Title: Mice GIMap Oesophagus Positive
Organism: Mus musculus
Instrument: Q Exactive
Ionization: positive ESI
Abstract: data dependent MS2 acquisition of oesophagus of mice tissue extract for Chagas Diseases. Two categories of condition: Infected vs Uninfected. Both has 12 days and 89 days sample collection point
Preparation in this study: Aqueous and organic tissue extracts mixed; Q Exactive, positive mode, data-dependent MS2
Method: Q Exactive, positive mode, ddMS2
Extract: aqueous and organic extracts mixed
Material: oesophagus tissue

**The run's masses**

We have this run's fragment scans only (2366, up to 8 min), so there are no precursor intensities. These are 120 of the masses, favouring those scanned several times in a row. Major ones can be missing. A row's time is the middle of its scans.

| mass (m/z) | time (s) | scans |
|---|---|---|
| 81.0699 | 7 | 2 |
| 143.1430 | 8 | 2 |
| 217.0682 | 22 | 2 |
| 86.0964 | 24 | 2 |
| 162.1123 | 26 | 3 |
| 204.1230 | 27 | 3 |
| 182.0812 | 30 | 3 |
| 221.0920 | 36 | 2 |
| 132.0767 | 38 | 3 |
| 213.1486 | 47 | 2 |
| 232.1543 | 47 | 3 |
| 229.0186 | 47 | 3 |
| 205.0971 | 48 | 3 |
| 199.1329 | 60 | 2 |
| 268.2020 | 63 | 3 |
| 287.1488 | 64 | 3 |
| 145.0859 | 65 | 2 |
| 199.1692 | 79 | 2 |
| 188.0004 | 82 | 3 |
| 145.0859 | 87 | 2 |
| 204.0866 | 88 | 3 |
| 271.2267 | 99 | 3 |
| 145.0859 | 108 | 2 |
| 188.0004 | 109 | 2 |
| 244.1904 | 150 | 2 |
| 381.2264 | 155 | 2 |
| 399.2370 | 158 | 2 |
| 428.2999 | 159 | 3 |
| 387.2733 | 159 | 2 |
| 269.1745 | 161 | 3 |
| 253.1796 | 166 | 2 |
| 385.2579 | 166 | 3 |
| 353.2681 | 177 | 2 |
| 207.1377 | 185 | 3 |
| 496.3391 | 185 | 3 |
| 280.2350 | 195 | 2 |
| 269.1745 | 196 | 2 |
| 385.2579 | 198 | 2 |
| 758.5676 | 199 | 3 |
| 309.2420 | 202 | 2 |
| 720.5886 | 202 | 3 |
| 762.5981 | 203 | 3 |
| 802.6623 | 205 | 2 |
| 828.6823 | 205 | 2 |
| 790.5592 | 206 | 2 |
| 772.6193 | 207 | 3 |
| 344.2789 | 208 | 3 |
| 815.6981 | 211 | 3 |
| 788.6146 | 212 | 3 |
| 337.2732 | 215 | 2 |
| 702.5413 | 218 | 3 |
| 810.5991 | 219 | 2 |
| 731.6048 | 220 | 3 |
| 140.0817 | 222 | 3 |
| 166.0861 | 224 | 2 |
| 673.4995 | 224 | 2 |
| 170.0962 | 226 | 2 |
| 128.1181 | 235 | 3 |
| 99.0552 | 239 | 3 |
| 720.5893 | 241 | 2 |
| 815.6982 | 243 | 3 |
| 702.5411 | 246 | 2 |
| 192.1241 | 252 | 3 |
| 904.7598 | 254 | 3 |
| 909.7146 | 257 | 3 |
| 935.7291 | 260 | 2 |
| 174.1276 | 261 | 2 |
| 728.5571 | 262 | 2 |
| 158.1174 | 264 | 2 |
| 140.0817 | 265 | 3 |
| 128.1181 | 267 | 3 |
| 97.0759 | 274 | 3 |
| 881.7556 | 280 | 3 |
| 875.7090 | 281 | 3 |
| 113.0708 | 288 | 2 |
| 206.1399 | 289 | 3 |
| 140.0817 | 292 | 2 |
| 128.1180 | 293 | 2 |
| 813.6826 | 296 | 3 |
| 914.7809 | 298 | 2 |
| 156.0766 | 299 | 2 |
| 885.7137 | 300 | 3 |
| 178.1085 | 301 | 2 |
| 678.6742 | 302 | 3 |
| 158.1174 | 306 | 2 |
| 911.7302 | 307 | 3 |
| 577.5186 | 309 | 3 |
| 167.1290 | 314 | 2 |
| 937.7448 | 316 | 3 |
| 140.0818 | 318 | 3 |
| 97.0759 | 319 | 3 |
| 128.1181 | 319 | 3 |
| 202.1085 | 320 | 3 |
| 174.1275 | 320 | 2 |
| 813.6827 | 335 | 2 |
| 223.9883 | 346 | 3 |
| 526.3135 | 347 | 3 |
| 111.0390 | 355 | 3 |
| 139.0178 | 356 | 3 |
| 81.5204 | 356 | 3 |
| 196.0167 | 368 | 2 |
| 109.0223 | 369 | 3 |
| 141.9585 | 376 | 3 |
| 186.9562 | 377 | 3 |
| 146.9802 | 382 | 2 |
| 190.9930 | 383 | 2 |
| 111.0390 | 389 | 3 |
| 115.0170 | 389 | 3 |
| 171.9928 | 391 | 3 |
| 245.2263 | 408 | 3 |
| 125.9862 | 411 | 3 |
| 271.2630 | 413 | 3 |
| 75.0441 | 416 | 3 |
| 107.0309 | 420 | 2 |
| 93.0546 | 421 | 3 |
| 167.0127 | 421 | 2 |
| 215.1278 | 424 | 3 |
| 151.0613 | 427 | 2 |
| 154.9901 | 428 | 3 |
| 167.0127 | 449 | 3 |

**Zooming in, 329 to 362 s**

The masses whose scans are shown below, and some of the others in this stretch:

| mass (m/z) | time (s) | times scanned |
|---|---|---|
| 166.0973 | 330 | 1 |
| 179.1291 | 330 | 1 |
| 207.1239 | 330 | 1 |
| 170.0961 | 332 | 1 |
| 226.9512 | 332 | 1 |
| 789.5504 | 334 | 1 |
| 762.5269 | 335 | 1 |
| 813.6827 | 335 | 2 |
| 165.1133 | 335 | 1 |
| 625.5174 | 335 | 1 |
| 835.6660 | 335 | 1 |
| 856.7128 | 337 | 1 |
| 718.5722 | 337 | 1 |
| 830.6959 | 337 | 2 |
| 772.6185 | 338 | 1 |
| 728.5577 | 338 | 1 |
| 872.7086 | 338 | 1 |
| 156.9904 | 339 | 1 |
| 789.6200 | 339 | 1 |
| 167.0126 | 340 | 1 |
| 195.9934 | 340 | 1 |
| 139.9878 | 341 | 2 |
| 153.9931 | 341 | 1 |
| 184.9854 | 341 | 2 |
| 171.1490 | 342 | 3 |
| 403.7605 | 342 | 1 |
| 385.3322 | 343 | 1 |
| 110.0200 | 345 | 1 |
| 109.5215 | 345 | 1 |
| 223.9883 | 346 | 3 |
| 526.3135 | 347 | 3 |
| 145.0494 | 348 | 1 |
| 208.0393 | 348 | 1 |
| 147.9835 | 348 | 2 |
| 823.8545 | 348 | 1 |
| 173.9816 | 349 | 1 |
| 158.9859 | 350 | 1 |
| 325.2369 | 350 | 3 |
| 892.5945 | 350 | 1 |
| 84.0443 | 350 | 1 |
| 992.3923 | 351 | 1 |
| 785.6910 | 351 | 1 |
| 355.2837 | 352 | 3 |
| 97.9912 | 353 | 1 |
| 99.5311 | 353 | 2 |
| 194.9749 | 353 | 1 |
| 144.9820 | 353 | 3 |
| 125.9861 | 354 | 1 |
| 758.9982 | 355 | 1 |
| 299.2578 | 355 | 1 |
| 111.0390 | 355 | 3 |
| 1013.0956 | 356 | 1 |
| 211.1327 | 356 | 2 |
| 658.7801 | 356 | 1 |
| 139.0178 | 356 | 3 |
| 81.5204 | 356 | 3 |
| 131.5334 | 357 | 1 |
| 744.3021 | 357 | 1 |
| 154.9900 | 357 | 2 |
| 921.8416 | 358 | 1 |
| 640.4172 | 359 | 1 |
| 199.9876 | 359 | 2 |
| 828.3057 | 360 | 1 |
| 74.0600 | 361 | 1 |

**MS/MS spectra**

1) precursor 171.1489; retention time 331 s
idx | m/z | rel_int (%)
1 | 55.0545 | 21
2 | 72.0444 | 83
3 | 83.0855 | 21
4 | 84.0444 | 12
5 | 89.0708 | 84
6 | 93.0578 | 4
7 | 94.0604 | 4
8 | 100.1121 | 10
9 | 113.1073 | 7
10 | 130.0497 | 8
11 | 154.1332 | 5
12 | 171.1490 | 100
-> Tentatively 3-Cyclohexyl-1,1-dimethylurea, CN(C)C(=O)NC1CCCCC1 or a related isomer (C9H18N2O, [M+H]+). Confidence 0.56.
Ranked candidates for C9H18N2O [M+H]+:
  0.44 3-Cyclohexyl-1,1-dimethylurea, CN(C)C(=O)NC1CCCCC1
  0.56 none of these
Assigned peaks:
  55.0545 = C4H7+ (C5H12N2O lost)
  72.0444 = C3H6NO+ (C6H13N lost)
  83.0855 = C6H11+ (C3H8N2O lost)
  84.0444 = C4H6NO+ (C5H13N lost)
  89.0708 = C3H9N2O+ (C6H10 lost)
  100.1121 = C6H14N+ (C3H5NO lost)
  113.1073 = C6H13N2+ (C3H6O lost)
  171.1490 = C9H19N2O+ precursor

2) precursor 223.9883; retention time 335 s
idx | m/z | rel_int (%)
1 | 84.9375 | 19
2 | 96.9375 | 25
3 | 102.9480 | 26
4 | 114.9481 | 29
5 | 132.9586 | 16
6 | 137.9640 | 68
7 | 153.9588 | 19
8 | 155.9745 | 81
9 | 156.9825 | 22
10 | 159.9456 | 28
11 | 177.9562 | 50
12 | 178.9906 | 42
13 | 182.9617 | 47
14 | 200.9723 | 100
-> Likely inorganic or metal-containing ion. Confidence 0.80.

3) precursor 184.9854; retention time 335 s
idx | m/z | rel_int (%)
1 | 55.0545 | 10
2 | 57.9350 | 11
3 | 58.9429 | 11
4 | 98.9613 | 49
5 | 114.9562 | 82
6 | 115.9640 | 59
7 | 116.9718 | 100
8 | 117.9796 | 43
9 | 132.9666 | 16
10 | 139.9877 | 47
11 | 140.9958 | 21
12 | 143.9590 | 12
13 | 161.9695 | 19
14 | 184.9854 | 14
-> Likely inorganic or metal-containing ion. Confidence 0.80.

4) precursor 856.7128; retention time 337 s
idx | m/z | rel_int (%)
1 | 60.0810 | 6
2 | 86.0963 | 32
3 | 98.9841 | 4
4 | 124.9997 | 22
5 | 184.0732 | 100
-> Lipid: PC O-42:2 (C50H98NO7P, [M+H]+).
Assigned peaks:
  60.0810 = C3H10N+
  86.0963 = C5H12N+
  98.9841 = H4O4P+
  124.9997 = C2H6O4P+
  184.0732 = C5H15NO4P+

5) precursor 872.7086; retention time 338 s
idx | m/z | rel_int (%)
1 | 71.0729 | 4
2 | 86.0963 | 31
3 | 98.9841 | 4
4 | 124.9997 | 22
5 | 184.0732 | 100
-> Level 3: PC 42:1 | C50H98NO8P | [M+H]+. Only the total of carbons and double bonds is known.
Assigned peaks:
  86.0963 = C5H12N+
  98.9841 = H4O4P+
  124.9997 = C2H6O4P+
  184.0732 = C5H15NO4P+

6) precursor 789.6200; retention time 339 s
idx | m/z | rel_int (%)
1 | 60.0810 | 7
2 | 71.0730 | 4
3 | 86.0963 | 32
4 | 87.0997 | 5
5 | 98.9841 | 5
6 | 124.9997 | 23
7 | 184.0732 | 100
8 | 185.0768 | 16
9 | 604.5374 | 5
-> Likely the lipid PC 36:1 (C44H86NO8P, [M+H]+). The selected precursor is its M+1 isotope peak. Confidence 0.70.

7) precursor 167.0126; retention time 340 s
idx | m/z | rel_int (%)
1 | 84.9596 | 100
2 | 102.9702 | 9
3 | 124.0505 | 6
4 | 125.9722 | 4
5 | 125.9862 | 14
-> Likely inorganic or metal-containing ion. Confidence 0.80.

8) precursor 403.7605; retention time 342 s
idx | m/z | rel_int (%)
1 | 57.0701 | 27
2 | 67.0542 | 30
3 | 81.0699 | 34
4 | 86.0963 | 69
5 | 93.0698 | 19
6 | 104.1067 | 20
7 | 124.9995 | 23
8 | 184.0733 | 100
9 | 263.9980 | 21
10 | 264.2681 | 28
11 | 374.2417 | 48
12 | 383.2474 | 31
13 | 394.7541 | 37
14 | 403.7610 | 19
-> Fragments with one fitting formula: 104.1067 C5H14NO+, 93.0698 C7H9+, 86.0963 C5H12N+, 81.0699 C6H9+, 67.0542 C5H7+, 57.0701 C4H9+.

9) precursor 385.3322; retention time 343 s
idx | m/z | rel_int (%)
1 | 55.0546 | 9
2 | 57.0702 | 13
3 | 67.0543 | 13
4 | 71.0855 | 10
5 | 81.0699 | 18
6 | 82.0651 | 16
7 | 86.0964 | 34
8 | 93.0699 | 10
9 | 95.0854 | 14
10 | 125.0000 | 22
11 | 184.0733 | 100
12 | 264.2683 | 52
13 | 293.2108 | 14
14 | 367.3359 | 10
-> Fragments with one fitting formula: 95.0854 C7H11+, 93.0699 C7H9+, 86.0964 C5H12N+, 82.0651 C5H8N+, 81.0699 C6H9+, 71.0855 C5H11+, 67.0543 C5H7+, 57.0702 C4H9+, 55.0546 C4H7+.

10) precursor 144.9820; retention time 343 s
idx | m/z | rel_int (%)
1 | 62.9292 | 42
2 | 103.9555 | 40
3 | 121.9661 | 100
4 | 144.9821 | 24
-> Likely inorganic or metal-containing ion. Confidence 0.80.

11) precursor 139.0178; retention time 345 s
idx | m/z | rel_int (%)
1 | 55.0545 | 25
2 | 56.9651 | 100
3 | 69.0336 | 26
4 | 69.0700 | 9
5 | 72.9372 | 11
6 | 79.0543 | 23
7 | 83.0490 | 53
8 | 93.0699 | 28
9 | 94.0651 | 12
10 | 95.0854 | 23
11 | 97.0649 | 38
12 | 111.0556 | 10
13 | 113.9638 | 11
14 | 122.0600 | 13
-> Likely inorganic or metal-containing ion. This scan alone may not settle the call. Confidence 0.78.

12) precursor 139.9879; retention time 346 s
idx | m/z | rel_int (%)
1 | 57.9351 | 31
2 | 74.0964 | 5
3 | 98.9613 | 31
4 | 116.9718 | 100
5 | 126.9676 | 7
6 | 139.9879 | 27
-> Likely inorganic or metal-containing ion. Confidence 0.80.

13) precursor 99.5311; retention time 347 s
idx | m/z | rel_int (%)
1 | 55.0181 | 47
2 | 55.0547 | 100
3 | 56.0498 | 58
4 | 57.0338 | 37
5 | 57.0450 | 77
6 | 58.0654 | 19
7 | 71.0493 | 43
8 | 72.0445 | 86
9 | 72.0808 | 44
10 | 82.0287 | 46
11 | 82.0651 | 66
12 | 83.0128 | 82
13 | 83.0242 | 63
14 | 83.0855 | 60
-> Unknown.

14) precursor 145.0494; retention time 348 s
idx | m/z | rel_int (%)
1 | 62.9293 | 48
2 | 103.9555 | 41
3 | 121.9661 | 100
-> Ion formula probably C6H9O4+. Much of the strong signal is not assigned to this ion.

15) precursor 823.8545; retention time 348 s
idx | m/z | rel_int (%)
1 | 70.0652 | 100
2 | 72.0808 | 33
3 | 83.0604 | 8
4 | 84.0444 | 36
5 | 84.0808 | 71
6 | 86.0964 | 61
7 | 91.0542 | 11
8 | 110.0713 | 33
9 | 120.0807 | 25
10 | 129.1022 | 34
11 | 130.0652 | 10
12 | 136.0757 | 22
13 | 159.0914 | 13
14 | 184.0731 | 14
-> Fragments with one fitting formula: 159.0914 C10H11N2+, 136.0757 C8H10NO+, 130.0652 C9H8N+, 129.1022 C6H13N2O+, 120.0807 C8H10N+, 110.0713 C5H8N3+, 91.0542 C7H7+, 86.0964 C5H12N+, 84.0808 C5H10N+, 84.0444 C4H6NO+, 83.0604 C4H7N2+, 72.0808 C4H10N+, 70.0652 C4H8N+.

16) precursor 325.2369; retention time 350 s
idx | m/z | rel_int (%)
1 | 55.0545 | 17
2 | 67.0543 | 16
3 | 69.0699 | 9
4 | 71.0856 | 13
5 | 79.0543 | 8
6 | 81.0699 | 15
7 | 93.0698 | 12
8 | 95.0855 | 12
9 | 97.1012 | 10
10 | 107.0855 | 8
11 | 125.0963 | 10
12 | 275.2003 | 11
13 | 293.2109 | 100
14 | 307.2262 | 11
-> Tentatively the lipid FA 18:3;O2 methyl ester (C19H32O4, [M+H]+). Confidence 0.63.
Assigned peaks:
  55.0545 = C4H7+
  67.0543 = C5H7+
  69.0699 = C5H9+
  71.0856 = C5H11+
  79.0543 = C6H7+
  81.0699 = C6H9+
  93.0698 = C7H9+
  95.0855 = C7H11+
  97.1012 = C7H13+
  107.0855 = C8H11+
  125.0963 = C8H13O+
  275.2003 = C18H27O2+
  293.2109 = C18H29O3+ (CH4O lost)
  307.2262 = C19H31O3+ (H2O lost)

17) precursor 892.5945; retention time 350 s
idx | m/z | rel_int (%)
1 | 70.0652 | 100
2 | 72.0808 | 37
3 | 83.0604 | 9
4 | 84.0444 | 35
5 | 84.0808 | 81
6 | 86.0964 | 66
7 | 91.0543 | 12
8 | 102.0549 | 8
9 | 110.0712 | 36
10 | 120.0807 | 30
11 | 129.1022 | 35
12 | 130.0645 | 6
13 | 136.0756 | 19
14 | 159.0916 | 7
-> Fragments with one fitting formula: 159.0916 C10H11N2+, 136.0756 C8H10NO+, 129.1022 C6H13N2O+, 120.0807 C8H10N+, 110.0712 C5H8N3+, 102.0549 C4H8NO2+, 91.0543 C7H7+, 86.0964 C5H12N+, 84.0808 C5H10N+, 84.0444 C4H6NO+, 83.0604 C4H7N2+, 72.0808 C4H10N+, 70.0652 C4H8N+.

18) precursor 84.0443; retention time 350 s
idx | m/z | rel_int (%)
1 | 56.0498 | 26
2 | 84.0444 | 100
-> C4H6NO+; most likely C4H5NO as [M+H]+. No structure assigned. Confidence 0.80.
Assigned peaks:
  56.0498 = C3H6N+ (CO lost)
  84.0444 = C4H6NO+ precursor

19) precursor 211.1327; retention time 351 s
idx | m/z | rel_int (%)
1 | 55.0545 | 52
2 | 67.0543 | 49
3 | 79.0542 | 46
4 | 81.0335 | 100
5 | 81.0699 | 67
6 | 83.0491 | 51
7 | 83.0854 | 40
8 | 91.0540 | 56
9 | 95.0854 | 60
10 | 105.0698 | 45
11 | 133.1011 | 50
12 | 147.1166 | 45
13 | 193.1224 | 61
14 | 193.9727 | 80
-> Neutral losses: H2O to 193.1224, CH2O2 + H2O to 147.1166. Fragments with one fitting formula: 147.1166 C11H15+, 133.1011 C10H13+, 105.0698 C8H9+, 95.0854 C7H11+, 91.0540 C7H7+, 83.0854 C6H11+, 83.0491 C5H7O+, 81.0699 C6H9+, 81.0335 C5H5O+, 79.0542 C6H7+, 67.0543 C5H7+, 55.0545 C4H7+.

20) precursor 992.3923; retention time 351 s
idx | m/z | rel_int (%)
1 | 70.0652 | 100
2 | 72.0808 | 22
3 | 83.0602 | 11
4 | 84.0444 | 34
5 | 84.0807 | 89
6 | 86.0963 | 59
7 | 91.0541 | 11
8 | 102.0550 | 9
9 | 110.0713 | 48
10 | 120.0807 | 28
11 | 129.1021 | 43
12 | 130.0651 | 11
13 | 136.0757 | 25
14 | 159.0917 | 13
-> Fragments with one fitting formula: 159.0917 C10H11N2+, 136.0757 C8H10NO+, 130.0651 C9H8N+, 129.1021 C6H13N2O+, 120.0807 C8H10N+, 110.0713 C5H8N3+, 102.0550 C4H8NO2+, 91.0541 C7H7+, 86.0963 C5H12N+, 84.0807 C5H10N+, 84.0444 C4H6NO+, 83.0602 C4H7N2+, 72.0808 C4H10N+, 70.0652 C4H8N+.

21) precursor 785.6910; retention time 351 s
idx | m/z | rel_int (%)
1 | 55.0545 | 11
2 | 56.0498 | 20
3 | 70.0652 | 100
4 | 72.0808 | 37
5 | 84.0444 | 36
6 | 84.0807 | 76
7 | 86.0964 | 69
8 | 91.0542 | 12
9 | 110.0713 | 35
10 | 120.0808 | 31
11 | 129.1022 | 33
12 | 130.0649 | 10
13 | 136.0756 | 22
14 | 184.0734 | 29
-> Fragments with one fitting formula: 136.0756 C8H10NO+, 130.0649 C9H8N+, 129.1022 C6H13N2O+, 120.0808 C8H10N+, 110.0713 C5H8N3+, 91.0542 C7H7+, 86.0964 C5H12N+, 84.0807 C5H10N+, 84.0444 C4H6NO+, 72.0808 C4H10N+, 70.0652 C4H8N+, 56.0498 C3H6N+, 55.0545 C4H7+.

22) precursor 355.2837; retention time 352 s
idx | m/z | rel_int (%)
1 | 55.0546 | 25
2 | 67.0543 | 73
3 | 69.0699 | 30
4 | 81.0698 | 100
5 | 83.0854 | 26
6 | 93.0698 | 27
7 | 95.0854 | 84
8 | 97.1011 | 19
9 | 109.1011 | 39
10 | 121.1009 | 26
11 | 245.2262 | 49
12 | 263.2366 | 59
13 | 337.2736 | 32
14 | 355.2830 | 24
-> C21H39O4+; most likely C21H38O4 as [M+H]+. No structure assigned. Confidence 0.96.
Assigned peaks:
  55.0546 = C4H7+
  67.0543 = C5H7+
  69.0699 = C5H9+
  81.0698 = C6H9+
  83.0854 = C6H11+
  93.0698 = C7H9+
  95.0854 = C7H11+
  97.1011 = C7H13+
  109.1011 = C8H13+
  245.2262 = C18H29+
  263.2366 = C18H31O+ (C3H8O3 lost)
  337.2736 = C21H37O3+ (H2O lost)
  355.2830 = C21H39O4+ precursor

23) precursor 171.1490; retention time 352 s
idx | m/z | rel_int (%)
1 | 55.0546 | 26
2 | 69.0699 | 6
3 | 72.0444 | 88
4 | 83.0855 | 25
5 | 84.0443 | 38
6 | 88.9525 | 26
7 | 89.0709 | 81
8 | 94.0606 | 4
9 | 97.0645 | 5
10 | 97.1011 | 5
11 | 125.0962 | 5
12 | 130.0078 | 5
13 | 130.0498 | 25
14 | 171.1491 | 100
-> C9H19N2O+; most likely C9H18N2O as [M+H]+. No structure assigned. Confidence 0.87.
Ranked candidates for C9H18N2O [M+H]+:
  0.46 3-Cyclohexyl-1,1-dimethylurea, CN(C)C(=O)NC1CCCCC1
  0.54 none of these
Assigned peaks:
  55.0546 = C4H7+ (C5H12N2O lost)
  69.0699 = C5H9+ (C4H10N2O lost)
  72.0444 = C3H6NO+ (C6H13N lost)
  83.0855 = C6H11+ (C3H8N2O lost)
  84.0443 = C4H6NO+ (C5H13N lost)
  89.0709 = C3H9N2O+ (C6H10 lost)
  97.0645 = C6H9O+ (C3H10N2 lost)
  97.1011 = C7H13+ (C2H6N2O lost)
  125.0962 = C8H13O+ (CH6N2 lost)
  171.1491 = C9H19N2O+ precursor

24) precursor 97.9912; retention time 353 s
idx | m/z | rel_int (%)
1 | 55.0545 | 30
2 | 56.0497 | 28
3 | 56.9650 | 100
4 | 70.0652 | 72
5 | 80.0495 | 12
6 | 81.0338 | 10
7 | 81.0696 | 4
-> No annotation.

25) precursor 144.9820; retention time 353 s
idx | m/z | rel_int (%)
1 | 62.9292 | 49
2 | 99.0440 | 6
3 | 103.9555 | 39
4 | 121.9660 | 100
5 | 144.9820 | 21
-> Likely inorganic or metal-containing ion. Confidence 0.80.

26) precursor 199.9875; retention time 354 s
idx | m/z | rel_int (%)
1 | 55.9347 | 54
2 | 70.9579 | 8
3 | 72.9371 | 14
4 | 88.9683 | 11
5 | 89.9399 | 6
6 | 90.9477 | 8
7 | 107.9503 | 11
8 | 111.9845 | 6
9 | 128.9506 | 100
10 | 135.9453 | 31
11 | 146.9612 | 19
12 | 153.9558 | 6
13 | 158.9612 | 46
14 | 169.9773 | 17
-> Likely inorganic or metal-containing ion. Confidence 0.80.

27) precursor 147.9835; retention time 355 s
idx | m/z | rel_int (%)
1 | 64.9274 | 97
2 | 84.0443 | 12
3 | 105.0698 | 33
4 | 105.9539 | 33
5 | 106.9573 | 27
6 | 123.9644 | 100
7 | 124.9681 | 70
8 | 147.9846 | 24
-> Likely inorganic or metal-containing ion. Confidence 0.80.

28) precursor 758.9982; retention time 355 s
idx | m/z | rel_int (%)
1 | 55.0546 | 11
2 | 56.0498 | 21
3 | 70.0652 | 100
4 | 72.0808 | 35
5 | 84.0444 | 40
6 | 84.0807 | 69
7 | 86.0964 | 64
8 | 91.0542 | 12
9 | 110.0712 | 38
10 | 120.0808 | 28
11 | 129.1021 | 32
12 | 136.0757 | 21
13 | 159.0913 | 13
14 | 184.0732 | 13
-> Fragments with one fitting formula: 159.0913 C10H11N2+, 136.0757 C8H10NO+, 129.1021 C6H13N2O+, 120.0808 C8H10N+, 110.0712 C5H8N3+, 91.0542 C7H7+, 86.0964 C5H12N+, 84.0807 C5H10N+, 84.0444 C4H6NO+, 72.0808 C4H10N+, 70.0652 C4H8N+, 56.0498 C3H6N+, 55.0546 C4H7+.

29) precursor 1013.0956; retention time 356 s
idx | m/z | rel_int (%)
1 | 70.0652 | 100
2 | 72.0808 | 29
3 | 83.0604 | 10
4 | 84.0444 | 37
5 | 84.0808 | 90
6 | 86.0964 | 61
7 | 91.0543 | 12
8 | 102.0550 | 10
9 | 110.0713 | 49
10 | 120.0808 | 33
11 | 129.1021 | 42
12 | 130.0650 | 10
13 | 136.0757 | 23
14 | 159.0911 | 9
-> Fragments with one fitting formula: 159.0911 C10H11N2+, 136.0757 C8H10NO+, 130.0650 C9H8N+, 129.1021 C6H13N2O+, 120.0808 C8H10N+, 110.0713 C5H8N3+, 102.0550 C4H8NO2+, 91.0543 C7H7+, 86.0964 C5H12N+, 84.0808 C5H10N+, 84.0444 C4H6NO+, 83.0604 C4H7N2+, 72.0808 C4H10N+, 70.0652 C4H8N+.

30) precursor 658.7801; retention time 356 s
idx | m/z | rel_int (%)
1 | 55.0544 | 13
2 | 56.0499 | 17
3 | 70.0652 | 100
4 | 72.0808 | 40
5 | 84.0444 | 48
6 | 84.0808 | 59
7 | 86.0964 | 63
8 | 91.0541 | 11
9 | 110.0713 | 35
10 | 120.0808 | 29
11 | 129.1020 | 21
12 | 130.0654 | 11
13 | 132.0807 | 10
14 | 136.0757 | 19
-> Fragments with one fitting formula: 136.0757 C8H10NO+, 132.0807 C9H10N+, 130.0654 C9H8N+, 129.1020 C6H13N2O+, 120.0808 C8H10N+, 110.0713 C5H8N3+, 91.0541 C7H7+, 86.0964 C5H12N+, 84.0808 C5H10N+, 84.0444 C4H6NO+, 72.0808 C4H10N+, 70.0652 C4H8N+, 56.0499 C3H6N+, 55.0544 C4H7+.

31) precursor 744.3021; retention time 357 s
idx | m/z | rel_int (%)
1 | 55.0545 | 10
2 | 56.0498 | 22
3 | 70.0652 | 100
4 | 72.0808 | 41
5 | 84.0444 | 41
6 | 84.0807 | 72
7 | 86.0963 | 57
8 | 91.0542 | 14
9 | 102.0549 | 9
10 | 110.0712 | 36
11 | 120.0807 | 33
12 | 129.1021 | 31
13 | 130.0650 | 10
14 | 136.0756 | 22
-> Fragments with one fitting formula: 136.0756 C8H10NO+, 130.0650 C9H8N+, 129.1021 C6H13N2O+, 120.0807 C8H10N+, 110.0712 C5H8N3+, 102.0549 C4H8NO2+, 91.0542 C7H7+, 86.0963 C5H12N+, 84.0807 C5H10N+, 84.0444 C4H6NO+, 72.0808 C4H10N+, 70.0652 C4H8N+, 56.0498 C3H6N+, 55.0545 C4H7+. Tentative formulas, best first: C29H50N3O19+, score 0.44.

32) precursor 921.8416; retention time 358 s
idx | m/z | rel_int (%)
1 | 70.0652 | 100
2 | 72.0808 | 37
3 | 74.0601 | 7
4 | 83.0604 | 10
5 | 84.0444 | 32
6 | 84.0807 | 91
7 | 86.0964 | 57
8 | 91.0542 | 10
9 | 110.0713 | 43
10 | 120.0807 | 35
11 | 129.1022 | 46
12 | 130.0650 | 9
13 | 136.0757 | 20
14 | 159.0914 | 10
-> Fragments with one fitting formula: 159.0914 C10H11N2+, 136.0757 C8H10NO+, 130.0650 C9H8N+, 129.1022 C6H13N2O+, 120.0807 C8H10N+, 110.0713 C5H8N3+, 91.0542 C7H7+, 86.0964 C5H12N+, 84.0807 C5H10N+, 84.0444 C4H6NO+, 83.0604 C4H7N2+, 74.0601 C3H8NO+, 72.0808 C4H10N+, 70.0652 C4H8N+.

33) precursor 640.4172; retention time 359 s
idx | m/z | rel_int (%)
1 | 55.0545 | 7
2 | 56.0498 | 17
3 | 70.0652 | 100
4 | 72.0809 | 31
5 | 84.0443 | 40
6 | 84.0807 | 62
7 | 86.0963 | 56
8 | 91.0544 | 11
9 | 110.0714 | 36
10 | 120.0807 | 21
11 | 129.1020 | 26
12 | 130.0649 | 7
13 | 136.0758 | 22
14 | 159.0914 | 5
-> Fragments with one fitting formula: 159.0914 C10H11N2+, 136.0758 C8H10NO+, 130.0649 C9H8N+, 129.1020 C6H13N2O+, 120.0807 C8H10N+, 110.0714 C5H8N3+, 91.0544 C7H7+, 86.0963 C5H12N+, 84.0807 C5H10N+, 84.0443 C4H6NO+, 72.0809 C4H10N+, 70.0652 C4H8N+, 56.0498 C3H6N+, 55.0545 C4H7+. Tentative formulas, best first: C33H58N3O9+, score 0.26.

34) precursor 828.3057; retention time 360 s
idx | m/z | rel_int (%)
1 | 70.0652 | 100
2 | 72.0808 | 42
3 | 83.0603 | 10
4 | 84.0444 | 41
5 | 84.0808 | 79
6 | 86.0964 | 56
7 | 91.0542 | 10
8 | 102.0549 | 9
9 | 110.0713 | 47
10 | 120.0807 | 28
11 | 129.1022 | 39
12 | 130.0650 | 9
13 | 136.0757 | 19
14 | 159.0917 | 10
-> Fragments with one fitting formula: 159.0917 C10H11N2+, 136.0757 C8H10NO+, 130.0650 C9H8N+, 129.1022 C6H13N2O+, 120.0807 C8H10N+, 110.0713 C5H8N3+, 102.0549 C4H8NO2+, 91.0542 C7H7+, 86.0964 C5H12N+, 84.0808 C5H10N+, 84.0444 C4H6NO+, 83.0603 C4H7N2+, 72.0808 C4H10N+, 70.0652 C4H8N+.

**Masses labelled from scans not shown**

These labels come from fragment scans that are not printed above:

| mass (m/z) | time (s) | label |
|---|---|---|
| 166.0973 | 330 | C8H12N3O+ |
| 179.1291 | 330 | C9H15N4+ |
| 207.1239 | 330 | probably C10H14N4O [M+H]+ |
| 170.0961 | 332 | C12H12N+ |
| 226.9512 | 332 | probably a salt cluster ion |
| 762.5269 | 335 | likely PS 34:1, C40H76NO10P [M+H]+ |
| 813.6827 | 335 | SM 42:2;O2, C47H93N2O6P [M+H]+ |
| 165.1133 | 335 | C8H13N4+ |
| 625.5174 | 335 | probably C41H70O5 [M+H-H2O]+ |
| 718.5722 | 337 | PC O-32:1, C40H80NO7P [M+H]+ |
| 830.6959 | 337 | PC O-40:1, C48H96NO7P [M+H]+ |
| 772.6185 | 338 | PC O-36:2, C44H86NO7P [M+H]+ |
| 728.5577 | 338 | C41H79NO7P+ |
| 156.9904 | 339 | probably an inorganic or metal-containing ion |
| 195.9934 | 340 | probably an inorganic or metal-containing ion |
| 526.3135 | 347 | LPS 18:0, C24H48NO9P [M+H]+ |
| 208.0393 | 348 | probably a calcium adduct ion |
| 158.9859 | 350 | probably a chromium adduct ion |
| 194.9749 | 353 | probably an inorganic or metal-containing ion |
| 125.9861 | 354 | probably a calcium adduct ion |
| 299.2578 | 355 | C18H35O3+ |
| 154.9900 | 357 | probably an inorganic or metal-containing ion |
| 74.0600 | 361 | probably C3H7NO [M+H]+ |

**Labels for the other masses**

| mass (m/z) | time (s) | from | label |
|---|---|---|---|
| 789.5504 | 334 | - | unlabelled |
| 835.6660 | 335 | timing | probably [M+Na]+ of the molecule that gives 813.6827 (SM 42:2;O2) |
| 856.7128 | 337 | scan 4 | PC O-42:2, C50H98NO7P [M+H]+ |
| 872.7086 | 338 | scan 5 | PC 42:1, C50H98NO8P [M+H]+ |
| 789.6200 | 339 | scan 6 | perhaps an isotope peak of C44H87NO8P+ |
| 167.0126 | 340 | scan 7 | probably an inorganic or metal-containing ion |
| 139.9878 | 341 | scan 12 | probably an inorganic or metal-containing ion |
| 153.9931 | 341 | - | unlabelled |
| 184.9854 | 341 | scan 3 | probably an inorganic or metal-containing ion |
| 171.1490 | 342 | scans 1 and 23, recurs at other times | tentatively 3-Cyclohexyl-1,1-dimethylurea or an isomer, C9H18N2O [M+H]+ (perhaps background, or a peak's tail) |
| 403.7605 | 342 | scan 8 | unlabelled |
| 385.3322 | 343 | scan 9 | unlabelled |
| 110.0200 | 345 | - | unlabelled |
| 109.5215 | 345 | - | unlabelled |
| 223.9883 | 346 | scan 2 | probably an inorganic or metal-containing ion |
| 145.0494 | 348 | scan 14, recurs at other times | tentatively C6H9O4+ (the spectrum may be mixed) (perhaps background, or a peak's tail) |
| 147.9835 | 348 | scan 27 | probably an inorganic or metal-containing ion |
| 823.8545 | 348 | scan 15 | unlabelled |
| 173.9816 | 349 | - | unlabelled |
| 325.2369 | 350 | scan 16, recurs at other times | tentatively FA 18:3;O2 methyl ester, C19H32O4 [M+H]+ (perhaps background, or a peak's tail) |
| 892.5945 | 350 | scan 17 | unlabelled |
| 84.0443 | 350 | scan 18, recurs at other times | probably C4H5NO [M+H]+ (perhaps background, or a peak's tail) |
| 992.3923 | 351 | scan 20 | unlabelled |
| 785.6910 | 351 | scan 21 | unlabelled |
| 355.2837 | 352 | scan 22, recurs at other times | probably C21H38O4 [M+H]+ (perhaps background, or a peak's tail) |
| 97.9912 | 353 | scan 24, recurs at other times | unlabelled (perhaps background, or a peak's tail) |
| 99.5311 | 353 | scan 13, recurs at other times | unlabelled (perhaps background, or a peak's tail) |
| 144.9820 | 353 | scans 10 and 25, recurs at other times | probably an inorganic or metal-containing ion (perhaps background, or a peak's tail) |
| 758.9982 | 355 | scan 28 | unlabelled |
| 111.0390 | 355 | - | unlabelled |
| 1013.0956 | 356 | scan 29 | unlabelled |
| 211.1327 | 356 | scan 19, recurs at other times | unlabelled (perhaps background, or a peak's tail) |
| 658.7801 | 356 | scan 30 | unlabelled |
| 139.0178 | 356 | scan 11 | probably an inorganic or metal-containing ion |
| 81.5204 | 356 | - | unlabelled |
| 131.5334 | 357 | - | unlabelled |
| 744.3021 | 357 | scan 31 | unlabelled |
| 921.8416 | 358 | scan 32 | unlabelled |
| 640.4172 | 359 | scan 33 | unlabelled |
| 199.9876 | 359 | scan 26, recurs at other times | probably an inorganic or metal-containing ion (perhaps background, or a peak's tail) |
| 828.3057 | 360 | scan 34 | unlabelled |

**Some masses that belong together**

- At 335 s, 2 masses probably come from one molecule, SM 42:2;O2 (C47H93N2O6P): 813.6827 [M+H]+ and 835.6660 [M+Na]+.